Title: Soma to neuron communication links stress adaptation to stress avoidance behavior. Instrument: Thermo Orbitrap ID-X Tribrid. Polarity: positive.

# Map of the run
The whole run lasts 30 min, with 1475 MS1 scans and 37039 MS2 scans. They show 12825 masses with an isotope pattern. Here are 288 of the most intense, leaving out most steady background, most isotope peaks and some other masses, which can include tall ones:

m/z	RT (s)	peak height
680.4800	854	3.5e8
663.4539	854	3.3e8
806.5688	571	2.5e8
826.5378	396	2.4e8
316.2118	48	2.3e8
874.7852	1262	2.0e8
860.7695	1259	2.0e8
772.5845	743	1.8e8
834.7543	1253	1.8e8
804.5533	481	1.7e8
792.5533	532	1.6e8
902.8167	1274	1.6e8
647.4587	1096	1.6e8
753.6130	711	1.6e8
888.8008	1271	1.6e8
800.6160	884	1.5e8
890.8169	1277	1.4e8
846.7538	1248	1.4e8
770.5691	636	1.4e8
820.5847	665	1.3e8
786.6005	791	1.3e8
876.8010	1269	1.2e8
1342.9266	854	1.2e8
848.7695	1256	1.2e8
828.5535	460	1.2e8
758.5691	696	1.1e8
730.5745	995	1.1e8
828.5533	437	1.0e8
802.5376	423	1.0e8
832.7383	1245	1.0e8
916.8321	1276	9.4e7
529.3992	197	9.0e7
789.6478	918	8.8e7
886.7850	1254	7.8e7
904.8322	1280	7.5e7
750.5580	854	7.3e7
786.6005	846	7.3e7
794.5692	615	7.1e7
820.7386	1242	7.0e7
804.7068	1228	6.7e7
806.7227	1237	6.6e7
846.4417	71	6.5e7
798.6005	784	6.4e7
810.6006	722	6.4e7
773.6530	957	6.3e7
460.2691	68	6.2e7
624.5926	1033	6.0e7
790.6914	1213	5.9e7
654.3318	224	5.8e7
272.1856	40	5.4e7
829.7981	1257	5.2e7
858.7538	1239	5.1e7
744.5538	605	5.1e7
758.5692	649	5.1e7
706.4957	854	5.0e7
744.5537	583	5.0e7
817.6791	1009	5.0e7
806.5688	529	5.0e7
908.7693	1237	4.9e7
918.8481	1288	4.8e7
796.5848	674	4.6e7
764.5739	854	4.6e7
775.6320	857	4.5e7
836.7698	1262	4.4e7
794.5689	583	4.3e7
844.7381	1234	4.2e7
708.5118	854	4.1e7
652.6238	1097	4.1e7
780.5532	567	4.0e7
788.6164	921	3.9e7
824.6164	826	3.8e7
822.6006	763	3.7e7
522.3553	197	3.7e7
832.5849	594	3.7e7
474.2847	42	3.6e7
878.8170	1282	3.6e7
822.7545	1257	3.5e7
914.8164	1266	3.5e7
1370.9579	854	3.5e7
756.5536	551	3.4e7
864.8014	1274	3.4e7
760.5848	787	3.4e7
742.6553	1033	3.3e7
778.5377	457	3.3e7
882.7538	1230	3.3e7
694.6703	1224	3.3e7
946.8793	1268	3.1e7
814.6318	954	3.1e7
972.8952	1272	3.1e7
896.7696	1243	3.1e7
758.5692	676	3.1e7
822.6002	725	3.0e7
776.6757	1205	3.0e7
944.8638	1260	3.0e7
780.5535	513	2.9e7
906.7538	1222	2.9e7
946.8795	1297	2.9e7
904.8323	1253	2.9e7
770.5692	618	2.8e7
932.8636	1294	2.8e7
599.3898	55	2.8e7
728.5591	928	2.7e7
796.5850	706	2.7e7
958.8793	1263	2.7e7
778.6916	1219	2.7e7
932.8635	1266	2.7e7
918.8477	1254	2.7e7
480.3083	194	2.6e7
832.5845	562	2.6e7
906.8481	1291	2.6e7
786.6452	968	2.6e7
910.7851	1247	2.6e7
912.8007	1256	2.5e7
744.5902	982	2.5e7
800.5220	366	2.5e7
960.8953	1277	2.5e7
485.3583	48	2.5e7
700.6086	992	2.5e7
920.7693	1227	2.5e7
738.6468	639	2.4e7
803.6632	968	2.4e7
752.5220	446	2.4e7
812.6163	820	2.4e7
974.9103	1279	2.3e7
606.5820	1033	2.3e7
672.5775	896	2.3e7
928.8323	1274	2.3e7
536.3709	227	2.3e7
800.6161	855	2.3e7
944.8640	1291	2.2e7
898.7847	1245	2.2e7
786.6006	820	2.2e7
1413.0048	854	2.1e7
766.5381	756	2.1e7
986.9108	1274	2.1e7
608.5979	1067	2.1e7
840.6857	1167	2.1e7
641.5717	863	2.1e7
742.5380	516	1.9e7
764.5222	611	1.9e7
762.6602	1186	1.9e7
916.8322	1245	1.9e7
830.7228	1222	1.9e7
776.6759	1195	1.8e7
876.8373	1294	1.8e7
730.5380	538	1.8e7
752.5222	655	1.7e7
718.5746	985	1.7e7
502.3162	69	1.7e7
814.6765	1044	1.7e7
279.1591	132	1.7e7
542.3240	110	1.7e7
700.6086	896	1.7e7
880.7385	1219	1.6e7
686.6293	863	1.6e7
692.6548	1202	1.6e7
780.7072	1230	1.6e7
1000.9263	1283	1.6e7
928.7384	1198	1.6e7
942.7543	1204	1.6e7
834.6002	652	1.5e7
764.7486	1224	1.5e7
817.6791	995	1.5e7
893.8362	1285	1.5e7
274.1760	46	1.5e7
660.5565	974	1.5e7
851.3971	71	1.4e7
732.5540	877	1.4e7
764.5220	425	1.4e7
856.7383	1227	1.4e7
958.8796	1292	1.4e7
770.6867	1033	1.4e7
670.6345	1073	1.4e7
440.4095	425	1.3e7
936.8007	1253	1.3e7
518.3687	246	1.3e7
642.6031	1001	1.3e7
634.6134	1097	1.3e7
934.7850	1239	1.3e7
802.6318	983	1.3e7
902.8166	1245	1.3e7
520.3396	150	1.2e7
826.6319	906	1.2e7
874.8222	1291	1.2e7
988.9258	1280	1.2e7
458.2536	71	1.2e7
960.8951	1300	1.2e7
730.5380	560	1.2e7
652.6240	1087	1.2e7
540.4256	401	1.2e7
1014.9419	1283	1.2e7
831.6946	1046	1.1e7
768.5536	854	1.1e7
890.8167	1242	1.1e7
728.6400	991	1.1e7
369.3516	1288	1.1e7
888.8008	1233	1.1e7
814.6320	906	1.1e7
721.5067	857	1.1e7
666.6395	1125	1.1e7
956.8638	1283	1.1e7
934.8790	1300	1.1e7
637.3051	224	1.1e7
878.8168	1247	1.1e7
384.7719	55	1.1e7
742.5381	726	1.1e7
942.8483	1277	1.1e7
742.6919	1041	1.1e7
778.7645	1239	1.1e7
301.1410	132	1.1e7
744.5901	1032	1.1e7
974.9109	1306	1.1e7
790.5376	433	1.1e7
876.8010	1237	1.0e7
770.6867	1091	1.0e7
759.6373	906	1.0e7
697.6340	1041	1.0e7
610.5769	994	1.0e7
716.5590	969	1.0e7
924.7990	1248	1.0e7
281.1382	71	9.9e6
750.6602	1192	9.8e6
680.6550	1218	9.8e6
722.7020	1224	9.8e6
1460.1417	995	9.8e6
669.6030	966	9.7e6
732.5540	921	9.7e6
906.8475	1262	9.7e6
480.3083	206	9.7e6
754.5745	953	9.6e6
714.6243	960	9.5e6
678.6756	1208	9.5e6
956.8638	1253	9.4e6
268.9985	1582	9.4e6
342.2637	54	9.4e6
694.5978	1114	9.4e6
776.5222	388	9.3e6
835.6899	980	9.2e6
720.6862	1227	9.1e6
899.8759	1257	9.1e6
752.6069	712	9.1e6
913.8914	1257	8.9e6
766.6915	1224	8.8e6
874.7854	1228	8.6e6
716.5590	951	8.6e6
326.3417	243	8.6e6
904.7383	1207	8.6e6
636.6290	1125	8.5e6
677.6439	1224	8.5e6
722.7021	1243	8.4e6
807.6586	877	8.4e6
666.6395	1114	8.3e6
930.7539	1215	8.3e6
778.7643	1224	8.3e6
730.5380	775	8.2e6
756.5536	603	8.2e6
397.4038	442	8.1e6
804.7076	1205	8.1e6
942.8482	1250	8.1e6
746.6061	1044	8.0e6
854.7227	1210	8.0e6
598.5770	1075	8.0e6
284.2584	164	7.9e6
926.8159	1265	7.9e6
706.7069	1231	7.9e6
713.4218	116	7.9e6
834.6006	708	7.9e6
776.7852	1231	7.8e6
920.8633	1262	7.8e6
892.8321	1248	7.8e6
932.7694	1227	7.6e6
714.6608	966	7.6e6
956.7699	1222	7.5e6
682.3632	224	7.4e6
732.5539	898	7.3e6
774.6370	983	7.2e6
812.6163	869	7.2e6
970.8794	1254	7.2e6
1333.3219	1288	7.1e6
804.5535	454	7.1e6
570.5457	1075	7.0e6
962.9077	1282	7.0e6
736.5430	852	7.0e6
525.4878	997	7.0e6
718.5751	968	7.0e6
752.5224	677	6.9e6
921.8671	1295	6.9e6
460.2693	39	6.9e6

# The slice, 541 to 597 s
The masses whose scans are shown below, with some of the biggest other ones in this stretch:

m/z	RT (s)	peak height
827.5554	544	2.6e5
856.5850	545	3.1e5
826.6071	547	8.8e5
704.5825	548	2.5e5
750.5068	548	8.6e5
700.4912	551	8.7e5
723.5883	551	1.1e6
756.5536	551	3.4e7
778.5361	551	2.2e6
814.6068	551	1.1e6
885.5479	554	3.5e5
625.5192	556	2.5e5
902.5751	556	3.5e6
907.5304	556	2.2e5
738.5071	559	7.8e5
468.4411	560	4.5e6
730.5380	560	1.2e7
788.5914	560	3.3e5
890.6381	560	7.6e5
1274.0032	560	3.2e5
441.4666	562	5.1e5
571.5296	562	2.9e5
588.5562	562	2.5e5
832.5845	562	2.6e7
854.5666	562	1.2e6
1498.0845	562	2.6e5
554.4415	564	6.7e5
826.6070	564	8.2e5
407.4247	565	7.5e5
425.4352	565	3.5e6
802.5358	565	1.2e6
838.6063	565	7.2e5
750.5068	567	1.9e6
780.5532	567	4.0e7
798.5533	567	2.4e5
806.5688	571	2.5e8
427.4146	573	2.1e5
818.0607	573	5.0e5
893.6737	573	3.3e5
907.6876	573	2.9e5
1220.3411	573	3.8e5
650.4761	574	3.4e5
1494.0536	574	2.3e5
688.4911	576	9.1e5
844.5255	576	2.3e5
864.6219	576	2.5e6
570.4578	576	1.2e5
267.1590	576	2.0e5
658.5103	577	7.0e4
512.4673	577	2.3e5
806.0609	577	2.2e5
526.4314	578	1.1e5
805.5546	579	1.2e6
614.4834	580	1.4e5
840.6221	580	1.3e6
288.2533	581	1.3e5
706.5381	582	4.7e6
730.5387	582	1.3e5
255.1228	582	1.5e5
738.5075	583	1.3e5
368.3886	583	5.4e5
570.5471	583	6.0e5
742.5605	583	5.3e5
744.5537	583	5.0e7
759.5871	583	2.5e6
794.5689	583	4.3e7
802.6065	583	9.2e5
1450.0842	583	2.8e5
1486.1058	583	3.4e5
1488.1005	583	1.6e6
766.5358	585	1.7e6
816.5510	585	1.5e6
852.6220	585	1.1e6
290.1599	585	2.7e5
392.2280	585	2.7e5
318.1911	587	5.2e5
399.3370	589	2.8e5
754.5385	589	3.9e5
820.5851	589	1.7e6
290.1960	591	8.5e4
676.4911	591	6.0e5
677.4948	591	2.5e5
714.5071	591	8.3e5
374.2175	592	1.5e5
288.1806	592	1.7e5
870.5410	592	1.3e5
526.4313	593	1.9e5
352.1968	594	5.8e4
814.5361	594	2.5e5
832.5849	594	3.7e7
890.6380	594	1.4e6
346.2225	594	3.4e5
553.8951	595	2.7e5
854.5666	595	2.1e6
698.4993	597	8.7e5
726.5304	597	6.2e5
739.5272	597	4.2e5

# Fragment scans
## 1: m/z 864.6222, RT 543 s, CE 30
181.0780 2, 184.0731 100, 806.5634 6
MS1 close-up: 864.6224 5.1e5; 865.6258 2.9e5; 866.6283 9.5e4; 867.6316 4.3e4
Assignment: Tentative composition C48H87N3O8P+. This ion alone may not settle the call. (p = 0.60).
Peaks:
- 184.0731 = C5H15NO4P+

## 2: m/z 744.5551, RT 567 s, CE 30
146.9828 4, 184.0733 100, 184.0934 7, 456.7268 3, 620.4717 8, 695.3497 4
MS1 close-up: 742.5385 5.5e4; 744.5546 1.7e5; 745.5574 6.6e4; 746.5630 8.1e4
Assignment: Tentative composition C41H79NO8P+.
Peaks:
- 184.0733 = C5H15NO4P+

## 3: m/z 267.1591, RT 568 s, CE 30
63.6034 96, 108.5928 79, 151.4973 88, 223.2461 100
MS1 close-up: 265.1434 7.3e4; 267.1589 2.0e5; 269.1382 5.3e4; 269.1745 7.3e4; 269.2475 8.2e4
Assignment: Tentative composition C15H23O4+. This scan alone may not settle the call. Much of the strong signal is not assigned to this ion.

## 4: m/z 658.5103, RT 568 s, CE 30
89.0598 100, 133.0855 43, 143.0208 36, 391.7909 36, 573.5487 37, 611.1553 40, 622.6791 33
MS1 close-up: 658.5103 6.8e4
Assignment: Tentative composition C33H72NO11+. (p = 0.69).
Peaks:
- 133.0855 = C6H13O3+
- 89.0598 = C4H9O2+

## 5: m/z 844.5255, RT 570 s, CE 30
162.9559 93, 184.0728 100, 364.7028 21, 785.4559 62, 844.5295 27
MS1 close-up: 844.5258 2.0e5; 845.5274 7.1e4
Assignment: Likely the lipid PC 38:6 (C46H80NO8P, [M+K]+). This ion alone may not settle the call. (p = 0.89).
Peaks:
- 844.5295 = C46H80KNO8P+ precursor
- 162.9559 = C2H5KO4P+

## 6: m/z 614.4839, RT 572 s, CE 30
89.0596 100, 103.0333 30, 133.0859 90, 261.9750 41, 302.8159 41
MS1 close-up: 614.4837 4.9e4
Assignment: Likely formula C31H64O10 ([M+NH4]+, ion C31H68NO10+). (p = 0.72).
Peaks:
- 133.0859 = C6H13O3+
- 89.0596 = C4H9O2+
Ranked candidates for C31H64O10 [M+NH4]+:
- CCCCCCCCCCCCCOCCOCCOCCOCCOCCOCCOCCOCCOCCO (0.18)
- not listed (0.82)

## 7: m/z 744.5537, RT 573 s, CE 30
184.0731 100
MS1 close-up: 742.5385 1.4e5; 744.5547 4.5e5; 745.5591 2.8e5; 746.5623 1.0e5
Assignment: Likely formula C41H78NO8P ([M+H]+, ion C41H79NO8P+). (p = 1.00). Likely class: Glycerophospholipids.
Peaks:
- 184.0731 = C5H15NO4P+

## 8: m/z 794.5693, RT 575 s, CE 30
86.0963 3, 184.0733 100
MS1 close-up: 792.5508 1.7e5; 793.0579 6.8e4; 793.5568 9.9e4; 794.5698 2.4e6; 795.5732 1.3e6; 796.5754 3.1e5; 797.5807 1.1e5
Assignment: Likely formula C45H80NO8P ([M+H]+, ion C45H81NO8P+). (p = 1.00). Likely class: Glycerophospholipids.
Peaks:
- 184.0733 = C5H15NO4P+

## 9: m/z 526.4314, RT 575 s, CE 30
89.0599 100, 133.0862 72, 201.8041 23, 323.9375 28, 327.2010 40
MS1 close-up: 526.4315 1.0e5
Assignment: Tentative composition C27H60NO8+. (p = 0.77). Likely class: Organooxygen compounds.
Peaks:
- 327.2010 = C14H31O8+

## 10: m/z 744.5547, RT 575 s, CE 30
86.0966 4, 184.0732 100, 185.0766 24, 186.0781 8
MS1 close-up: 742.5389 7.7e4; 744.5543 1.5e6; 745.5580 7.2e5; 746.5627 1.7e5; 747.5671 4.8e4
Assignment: The ion is C41H79NO8P+. (p = 1.00). Likely class: Glycerophospholipids.
Peaks:
- 184.0732 = C5H15NO4P+
- 86.0966 = C5H12N+

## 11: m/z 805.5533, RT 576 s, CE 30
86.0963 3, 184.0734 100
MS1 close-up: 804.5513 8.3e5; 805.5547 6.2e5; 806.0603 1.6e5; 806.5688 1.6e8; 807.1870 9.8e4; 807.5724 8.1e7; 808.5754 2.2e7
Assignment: Tentative composition C44H80NNaO8P+. (p = 0.86) Likely class: Glycerophospholipids. The selected precursor is its M+1 isotope peak.

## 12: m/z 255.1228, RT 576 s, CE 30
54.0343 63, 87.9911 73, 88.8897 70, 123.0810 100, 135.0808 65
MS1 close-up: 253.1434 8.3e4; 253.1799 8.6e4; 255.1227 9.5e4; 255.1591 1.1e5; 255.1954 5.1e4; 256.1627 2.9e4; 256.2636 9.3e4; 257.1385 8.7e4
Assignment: Tentative composition C13H19O5+. This ion alone may not settle the call. Much of the strong signal is not assigned to this ion. The spectrum may be mixed.

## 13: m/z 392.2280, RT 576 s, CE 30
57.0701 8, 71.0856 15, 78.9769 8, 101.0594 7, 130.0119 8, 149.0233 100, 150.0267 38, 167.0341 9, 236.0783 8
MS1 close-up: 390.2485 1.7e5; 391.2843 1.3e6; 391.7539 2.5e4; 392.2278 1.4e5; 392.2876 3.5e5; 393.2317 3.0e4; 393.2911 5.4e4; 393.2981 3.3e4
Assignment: Tentative composition C18H34NO8+. This ion alone may not settle the call. (p = 0.59) The spectrum may be mixed.
Peaks:
- 167.0341 = C8H7O4+
- 149.0233 = C8H5O3+
- 101.0594 = C5H9O2+
- 71.0856 = C5H11+
- 57.0701 = C4H9+

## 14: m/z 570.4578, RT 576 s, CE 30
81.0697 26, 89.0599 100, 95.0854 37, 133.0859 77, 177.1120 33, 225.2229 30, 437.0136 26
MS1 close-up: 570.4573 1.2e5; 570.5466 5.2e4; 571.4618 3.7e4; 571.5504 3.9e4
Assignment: Likely formula C29H60O9 ([M+NH4]+, ion C29H64NO9+). (p = 0.88). Likely class: Organooxygen compounds.
Peaks:
- 177.1120 = C8H17O4+
- 133.0859 = C6H13O3+
- 95.0854 = C7H11+
- 89.0599 = C4H9O2+
- 81.0697 = C6H9+

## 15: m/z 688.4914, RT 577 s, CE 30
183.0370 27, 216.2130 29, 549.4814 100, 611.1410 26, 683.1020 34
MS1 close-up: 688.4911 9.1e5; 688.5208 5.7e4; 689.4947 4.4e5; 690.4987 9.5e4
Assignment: Tentative composition C37H71NO8P+.

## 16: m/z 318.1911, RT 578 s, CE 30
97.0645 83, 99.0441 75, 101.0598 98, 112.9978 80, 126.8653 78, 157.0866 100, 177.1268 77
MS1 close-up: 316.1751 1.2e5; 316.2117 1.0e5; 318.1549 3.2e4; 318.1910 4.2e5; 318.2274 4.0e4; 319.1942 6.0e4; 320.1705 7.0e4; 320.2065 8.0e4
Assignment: Tentative composition C15H28NO6+. This scan alone may not settle the call. (p = 0.81).
Peaks:
- 177.1268 = C12H17O+
- 157.0866 = C8H13O3+
- 101.0598 = C5H9O2+
- 99.0441 = C5H7O2+
- 97.0645 = C6H9O+

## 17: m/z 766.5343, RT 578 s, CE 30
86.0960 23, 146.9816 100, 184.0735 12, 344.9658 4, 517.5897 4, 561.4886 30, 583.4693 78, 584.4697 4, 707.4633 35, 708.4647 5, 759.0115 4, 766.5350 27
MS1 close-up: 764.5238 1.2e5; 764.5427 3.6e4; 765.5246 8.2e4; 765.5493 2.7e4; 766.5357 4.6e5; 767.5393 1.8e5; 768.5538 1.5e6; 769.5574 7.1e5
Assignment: Likely formula C41H78NO8P ([M+Na]+, ion C41H78NNaO8P+). (p = 0.97). Likely class: Glycerophospholipids.
Peaks:
- 766.5350 = C41H78NNaO8P+ precursor
- 146.9816 = C2H5NaO4P+
- 86.0960 = C5H12N+

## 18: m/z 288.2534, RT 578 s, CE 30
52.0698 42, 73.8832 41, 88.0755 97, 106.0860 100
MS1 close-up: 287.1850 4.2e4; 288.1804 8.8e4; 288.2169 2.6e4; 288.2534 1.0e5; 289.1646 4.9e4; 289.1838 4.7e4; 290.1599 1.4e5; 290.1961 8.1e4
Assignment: Likely formula C16H33NO3 ([M+H]+, ion C16H34NO3+). (p = 0.92).
Peaks:
- 106.0860 = C4H12NO2+
- 88.0755 = C4H10NO+
Ranked candidates for C16H33NO3 [M+H]+:
- Lauryl diethanolamide, CCCCCCCCCCCC(=O)N(CCO)CCO (0.32)
- not listed (0.68)

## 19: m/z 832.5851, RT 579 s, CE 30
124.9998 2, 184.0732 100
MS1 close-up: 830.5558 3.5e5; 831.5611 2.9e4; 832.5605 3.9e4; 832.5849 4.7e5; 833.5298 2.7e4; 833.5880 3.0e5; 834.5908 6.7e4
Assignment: Likely formula C48H82NO8P ([M+H]+, ion C48H83NO8P+). (p = 0.99). Likely class: Glycerophospholipids.
Peaks:
- 184.0732 = C5H15NO4P+

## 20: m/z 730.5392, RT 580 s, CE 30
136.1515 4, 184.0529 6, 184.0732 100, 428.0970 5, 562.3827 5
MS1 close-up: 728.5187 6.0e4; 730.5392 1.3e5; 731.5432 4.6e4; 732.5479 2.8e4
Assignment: Fragments are those of a phosphatidylcholine. Mass fits PC 32:2, C40H76NO8P, as [M+H]+. Sum composition; the individual chains are not resolved.
Peaks:
- 184.0732 = C5H15NO4P+

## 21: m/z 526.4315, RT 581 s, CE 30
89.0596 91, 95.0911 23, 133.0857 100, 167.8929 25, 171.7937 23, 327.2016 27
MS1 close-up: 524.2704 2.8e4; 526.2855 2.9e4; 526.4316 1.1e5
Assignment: Likely formula C27H56O8 ([M+NH4]+, ion C27H60NO8+). (p = 0.96). Likely class: Organooxygen compounds.
Peaks:
- 327.2016 = C14H31O8+

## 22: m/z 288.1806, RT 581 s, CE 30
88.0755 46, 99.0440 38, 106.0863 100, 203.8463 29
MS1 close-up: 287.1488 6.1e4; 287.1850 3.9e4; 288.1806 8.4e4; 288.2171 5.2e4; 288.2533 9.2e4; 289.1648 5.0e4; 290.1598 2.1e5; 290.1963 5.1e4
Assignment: The ion is C14H26NO5+. (p = 0.97).
Peaks:
- 106.0863 = C4H12NO2+
- 99.0440 = C5H7O2+
- 88.0755 = C4H10NO+

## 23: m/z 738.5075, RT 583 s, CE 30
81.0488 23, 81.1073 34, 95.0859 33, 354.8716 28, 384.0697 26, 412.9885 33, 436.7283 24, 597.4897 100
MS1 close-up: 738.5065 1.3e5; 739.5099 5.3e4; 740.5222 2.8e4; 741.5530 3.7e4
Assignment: phosphatidylethanolamine; PE 36:5; C41H72NO8P; [M+H]+.
Peaks:
- 95.0859 = C7H11+

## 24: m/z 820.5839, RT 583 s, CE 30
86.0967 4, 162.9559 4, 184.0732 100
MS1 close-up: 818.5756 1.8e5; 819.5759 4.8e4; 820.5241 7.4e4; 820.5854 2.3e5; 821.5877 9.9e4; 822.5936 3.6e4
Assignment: The ion is C47H83NO8P+. (p = 0.99). Likely class: Glycerophospholipids.
Peaks:
- 184.0732 = C5H15NO4P+

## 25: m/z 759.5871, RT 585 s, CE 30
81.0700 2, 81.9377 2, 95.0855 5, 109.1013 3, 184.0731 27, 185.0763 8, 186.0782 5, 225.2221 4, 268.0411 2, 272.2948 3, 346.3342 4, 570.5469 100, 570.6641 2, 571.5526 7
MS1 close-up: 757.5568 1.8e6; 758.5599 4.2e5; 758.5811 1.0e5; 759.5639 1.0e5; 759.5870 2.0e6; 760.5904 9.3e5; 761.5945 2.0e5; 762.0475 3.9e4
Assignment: Tentative formulas, best first: C45H79N2O7+ 0.13. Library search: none.

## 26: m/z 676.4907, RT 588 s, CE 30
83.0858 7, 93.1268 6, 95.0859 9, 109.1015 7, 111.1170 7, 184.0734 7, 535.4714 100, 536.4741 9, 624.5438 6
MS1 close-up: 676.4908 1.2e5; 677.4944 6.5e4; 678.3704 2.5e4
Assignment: The ion is C36H71NO8P+. (p = 1.00). Likely class: Glycerophospholipids.
Peaks:
- 535.4714 = C34H63O4+
- 184.0734 = C5H15NO4P+
- 111.1170 = C8H15+
- 109.1015 = C8H13+
- 95.0859 = C7H11+
- 83.0858 = C6H11+

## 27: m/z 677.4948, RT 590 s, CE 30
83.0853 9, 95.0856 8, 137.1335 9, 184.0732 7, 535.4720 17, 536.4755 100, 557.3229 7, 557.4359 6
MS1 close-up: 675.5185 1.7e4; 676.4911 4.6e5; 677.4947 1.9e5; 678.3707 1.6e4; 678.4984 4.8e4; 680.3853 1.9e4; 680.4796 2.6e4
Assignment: The ion is C36H71NO8P+. The selected precursor is its M+1 isotope peak.

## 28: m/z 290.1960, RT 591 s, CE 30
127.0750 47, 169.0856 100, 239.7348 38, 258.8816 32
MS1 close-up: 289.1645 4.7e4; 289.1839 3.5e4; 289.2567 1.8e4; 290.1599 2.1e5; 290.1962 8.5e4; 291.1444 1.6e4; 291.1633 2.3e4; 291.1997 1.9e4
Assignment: Tentative composition C14H28NO5+. This scan alone may not settle the call. Much of the strong signal is not assigned to this ion. The spectrum may be mixed.

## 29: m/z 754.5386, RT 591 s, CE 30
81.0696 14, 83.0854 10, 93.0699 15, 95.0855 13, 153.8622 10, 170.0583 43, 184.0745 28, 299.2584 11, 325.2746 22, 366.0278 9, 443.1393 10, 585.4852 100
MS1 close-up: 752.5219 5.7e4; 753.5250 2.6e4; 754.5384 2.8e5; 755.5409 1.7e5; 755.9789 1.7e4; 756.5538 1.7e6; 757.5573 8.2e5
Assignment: Likely formula C42H76NO8P ([M+H]+, ion C42H77NO8P+). (p = 0.97). Likely class: Glycerophospholipids.
Peaks:
- 585.4852 = C38H65O4+
- 299.2584 = C18H35O3+
- 170.0583 = C4H13NO4P+
- 95.0855 = C7H11+
- 93.0699 = C7H9+
- 83.0854 = C6H11+
- 81.0696 = C6H9+
Ranked candidates for C42H76NO8P [M+H]+:
- CCC=CCC=CCC=CCC=CCCCCCCC(=O)OCC(COP(=O)(O)OCCN(C)C)OC(=O)CCCCCCCCCCCCCC (0.07)
- CCCCCC=CCC=CCC=CCCCCC(=O)OCC(COP(=O)(O)OCCN(C)C)OC(=O)CCCCCCCC=CCCCCCCC (in silico) (0.05)
- CCC=CCC=CCC=CCC=CCCCCCCC(=O)OC(COC(=O)CCCCCCCCCCCCCC)COP(=O)(O)OCCN(C)C (0.05)
- CCCCCC=CCC=CCC=CCCCCC(=O)OC(COC(=O)CCCCCCCC=CCCCCCCC)COP(=O)(O)OCCN(C)C (in silico) (0.03)
- not listed (0.80)

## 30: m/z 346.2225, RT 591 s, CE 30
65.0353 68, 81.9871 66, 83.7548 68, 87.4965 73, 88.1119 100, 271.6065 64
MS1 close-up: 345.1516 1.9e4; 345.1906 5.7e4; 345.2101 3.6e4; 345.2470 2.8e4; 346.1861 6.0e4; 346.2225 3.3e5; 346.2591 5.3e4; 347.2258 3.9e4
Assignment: Tentative composition C17H32NO6+. This scan alone may not settle the call. Much of the strong signal is not assigned to this ion.

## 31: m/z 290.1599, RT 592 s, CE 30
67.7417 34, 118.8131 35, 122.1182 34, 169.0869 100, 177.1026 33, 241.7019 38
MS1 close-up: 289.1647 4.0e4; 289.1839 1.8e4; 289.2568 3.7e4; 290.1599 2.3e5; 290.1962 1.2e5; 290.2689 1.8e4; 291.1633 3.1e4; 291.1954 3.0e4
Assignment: The ion is C13H24NO6+. This scan alone may not settle the call. Much of the strong signal is not assigned to this ion.

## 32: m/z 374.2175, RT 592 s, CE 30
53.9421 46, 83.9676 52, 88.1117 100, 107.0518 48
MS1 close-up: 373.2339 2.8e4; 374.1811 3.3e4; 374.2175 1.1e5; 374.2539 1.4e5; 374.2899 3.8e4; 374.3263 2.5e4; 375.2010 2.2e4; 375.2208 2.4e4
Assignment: Tentative composition C18H32NO7+. This scan alone may not settle the call. Much of the strong signal is not assigned to this ion. The spectrum may be mixed.

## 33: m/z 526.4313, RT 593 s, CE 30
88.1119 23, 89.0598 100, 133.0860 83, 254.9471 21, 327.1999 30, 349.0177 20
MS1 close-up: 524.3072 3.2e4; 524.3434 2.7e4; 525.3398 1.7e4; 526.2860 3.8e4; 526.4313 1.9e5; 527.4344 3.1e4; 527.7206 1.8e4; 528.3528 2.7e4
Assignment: The ion is C27H60NO8+. (p = 0.98). Likely class: Organooxygen compounds.
Peaks:
- 327.1999 = C14H31O8+

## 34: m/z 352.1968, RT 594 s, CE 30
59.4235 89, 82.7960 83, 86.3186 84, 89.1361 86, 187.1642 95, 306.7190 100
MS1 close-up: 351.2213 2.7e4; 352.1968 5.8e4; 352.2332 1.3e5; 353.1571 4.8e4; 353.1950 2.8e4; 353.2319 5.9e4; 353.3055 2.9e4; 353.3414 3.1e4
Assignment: Tentative composition C15H30NO8+. This ion alone may not settle the call. Much of the strong signal is not assigned to this ion. The spectrum may be mixed.

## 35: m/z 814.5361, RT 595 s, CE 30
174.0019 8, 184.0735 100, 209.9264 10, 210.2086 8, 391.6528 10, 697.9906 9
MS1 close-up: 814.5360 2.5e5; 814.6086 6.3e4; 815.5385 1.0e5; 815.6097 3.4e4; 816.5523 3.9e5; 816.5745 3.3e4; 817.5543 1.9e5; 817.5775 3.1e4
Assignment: The ion is C45H78NNaO8P+. (p = 0.98) Likely class: Glycerophospholipids. This ion alone may not settle the call.

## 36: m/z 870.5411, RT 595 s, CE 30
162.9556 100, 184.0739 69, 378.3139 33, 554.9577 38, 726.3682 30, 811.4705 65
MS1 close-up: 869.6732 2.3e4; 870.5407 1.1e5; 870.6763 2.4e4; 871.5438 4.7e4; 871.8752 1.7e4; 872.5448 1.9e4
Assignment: This mass peaks at the same time as that of scan 19, and the two masses fit one molecule, C48H82NO8P, as [M+H]+ there and [M+K]+ here. Lipid PC 40:7 (C48H82NO8P, [M+K]+); chains and positions are not fixed. This ion alone may not settle the call. (p = 0.90).
Peaks:
- 378.3139 = C27H40N+
- 162.9556 = C2H5KO4P+

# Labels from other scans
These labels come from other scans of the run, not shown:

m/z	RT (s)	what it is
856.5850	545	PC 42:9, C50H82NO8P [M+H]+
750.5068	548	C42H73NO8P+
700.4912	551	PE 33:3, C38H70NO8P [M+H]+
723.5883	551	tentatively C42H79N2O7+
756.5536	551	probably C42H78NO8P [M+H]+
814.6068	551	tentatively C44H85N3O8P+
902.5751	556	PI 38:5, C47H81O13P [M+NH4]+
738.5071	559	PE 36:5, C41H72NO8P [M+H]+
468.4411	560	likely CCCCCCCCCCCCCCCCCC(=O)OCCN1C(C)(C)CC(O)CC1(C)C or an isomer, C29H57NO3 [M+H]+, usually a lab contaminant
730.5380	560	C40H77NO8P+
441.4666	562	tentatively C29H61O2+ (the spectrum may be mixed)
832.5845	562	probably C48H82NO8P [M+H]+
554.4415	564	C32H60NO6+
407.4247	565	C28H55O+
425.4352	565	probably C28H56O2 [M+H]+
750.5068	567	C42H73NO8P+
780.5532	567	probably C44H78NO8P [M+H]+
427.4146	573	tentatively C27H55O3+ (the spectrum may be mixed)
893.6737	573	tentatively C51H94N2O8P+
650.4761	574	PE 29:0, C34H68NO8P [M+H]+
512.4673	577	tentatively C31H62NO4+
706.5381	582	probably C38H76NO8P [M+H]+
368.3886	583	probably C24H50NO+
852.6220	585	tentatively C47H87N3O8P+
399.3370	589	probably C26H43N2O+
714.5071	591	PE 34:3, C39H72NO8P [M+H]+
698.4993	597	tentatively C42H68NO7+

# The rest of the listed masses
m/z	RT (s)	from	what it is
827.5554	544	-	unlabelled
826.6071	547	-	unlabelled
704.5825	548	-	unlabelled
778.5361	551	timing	probably [M+Na]+ of the molecule that gives 756.5536 (C42H78NO8P)
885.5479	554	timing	probably [M+H]+ of the molecule that gives 902.5751 (PI 38:5)
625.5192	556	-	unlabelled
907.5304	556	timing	probably [M+Na]+ of the molecule that gives 902.5751 (PI 38:5)
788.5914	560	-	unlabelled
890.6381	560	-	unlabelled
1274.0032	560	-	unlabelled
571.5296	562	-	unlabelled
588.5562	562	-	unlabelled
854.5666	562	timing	probably [M+Na]+ of the molecule that gives 832.5845 (C48H82NO8P)
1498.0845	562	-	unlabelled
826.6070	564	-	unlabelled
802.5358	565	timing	probably [M+Na]+ of the molecule that gives 780.5532 (C44H78NO8P)
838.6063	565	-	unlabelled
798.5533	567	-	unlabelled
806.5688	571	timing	probably [M+H]+ of the molecule that gives 844.5255 (likely PC 38:6)
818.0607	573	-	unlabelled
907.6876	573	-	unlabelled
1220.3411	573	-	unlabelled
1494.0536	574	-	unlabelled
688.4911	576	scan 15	tentatively C37H71NO8P+
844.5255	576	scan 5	likely PC 38:6, C46H80NO8P [M+K]+
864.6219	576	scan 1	tentatively C48H87N3O8P+
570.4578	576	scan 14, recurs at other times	probably C29H60O9 [M+NH4]+ (perhaps background, or a peak's tail)
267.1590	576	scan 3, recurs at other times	tentatively C15H23O4+ (the spectrum may be mixed) (perhaps background, or a peak's tail)
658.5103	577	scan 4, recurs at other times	tentatively C33H72NO11+ (perhaps background, or a peak's tail)
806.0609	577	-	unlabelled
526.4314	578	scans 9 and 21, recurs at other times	probably C27H56O8 [M+NH4]+ (perhaps background, or a peak's tail)
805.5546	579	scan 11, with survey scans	probably an isotope peak of 804.5511
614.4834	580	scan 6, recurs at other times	probably C31H64O10 [M+NH4]+ (perhaps background, or a peak's tail)
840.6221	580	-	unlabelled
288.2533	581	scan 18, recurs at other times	probably C16H33NO3 [M+H]+ (perhaps background, or a peak's tail)
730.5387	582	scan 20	PC 32:2, C40H76NO8P [M+H]+
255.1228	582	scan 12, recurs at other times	tentatively C13H19O5+ (the spectrum may be mixed) (perhaps background, or a peak's tail)
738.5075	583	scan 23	PE 36:5, C41H72NO8P [M+H]+
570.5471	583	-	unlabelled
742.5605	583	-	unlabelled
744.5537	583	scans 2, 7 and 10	probably C41H78NO8P [M+H]+
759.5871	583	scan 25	unlabelled
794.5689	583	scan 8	probably C45H80NO8P [M+H]+
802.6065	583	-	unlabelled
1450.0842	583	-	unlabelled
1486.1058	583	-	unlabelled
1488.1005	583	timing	probably [2M+H]+ of the molecule that gives 744.5537 (C41H78NO8P)
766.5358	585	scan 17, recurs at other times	probably C41H78NO8P [M+Na]+ (perhaps background, or a peak's tail)
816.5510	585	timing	probably [M+Na]+ of the molecule that gives 794.5689 (C45H80NO8P)
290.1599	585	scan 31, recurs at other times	probably C13H24NO6+ (the spectrum may be mixed) (perhaps background, or a peak's tail)
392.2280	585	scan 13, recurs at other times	tentatively C18H34NO8+ (the spectrum may be mixed) (perhaps background, or a peak's tail)
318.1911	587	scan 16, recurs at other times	tentatively C15H28NO6+ (perhaps background, or a peak's tail)
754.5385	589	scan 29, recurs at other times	probably C42H76NO8P [M+H]+ (perhaps background, or a peak's tail)
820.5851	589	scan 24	C47H83NO8P+
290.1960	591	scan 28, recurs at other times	tentatively C14H28NO5+ (the spectrum may be mixed) (perhaps background, or a peak's tail)
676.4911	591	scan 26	C36H71NO8P+
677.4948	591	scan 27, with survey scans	probably an isotope peak of 676.4911
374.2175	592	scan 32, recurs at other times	tentatively C18H32NO7+ (the spectrum may be mixed) (perhaps background, or a peak's tail)
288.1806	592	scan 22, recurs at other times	C14H26NO5+ (perhaps background, or a peak's tail)
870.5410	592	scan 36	likely PC 40:7, C48H82NO8P [M+K]+
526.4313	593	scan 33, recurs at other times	C27H60NO8+ (perhaps background, or a peak's tail)
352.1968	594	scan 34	tentatively C15H30NO8+ (the spectrum may be mixed)
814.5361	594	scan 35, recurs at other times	probably C45H78NNaO8P+ (perhaps background, or a peak's tail)
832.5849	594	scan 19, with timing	probably [M+H]+ of the molecule that gives 870.5410 (likely PC 40:7)
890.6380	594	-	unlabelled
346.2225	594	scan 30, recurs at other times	tentatively C17H32NO6+ (the spectrum may be mixed) (perhaps background, or a peak's tail)
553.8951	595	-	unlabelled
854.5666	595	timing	probably [M+Na]+ of the molecule that gives 870.5410 (likely PC 40:7)
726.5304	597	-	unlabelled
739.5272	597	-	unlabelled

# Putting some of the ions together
- At 551 s, 2 masses probably come from one molecule, C42H78NO8P: 756.5536 [M+H]+ and 778.5361 [M+Na]+.
- At 556 s, 3 masses probably come from one molecule, PI 38:5 (C47H81O13P): 902.5751 [M+NH4]+, 885.5479 [M+H]+ and 907.5304 [M+Na]+.
- At 562 s, 2 masses probably come from one molecule, C48H82NO8P: 832.5845 [M+H]+ and 854.5666 [M+Na]+.
- At 567 s, 2 masses probably come from one molecule, C44H78NO8P: 780.5532 [M+H]+ and 802.5358 [M+Na]+.
- At 576 s, 2 masses probably come from one molecule, likely PC 38:6 (C46H80NO8P): 844.5255 [M+K]+ and 806.5688 [M+H]+.
- At 583 s, 2 masses probably come from one molecule, C41H78NO8P: 744.5537 [M+H]+ and 1488.1005 [2M+H]+.
- At 583 s, 2 masses probably come from one molecule, C45H80NO8P: 794.5689 [M+H]+ and 816.5510 [M+Na]+.
- At 592 s, 3 masses probably come from one molecule, likely PC 40:7 (C48H82NO8P): 870.5410 [M+K]+, 832.5849 [M+H]+ and 854.5666 [M+Na]+.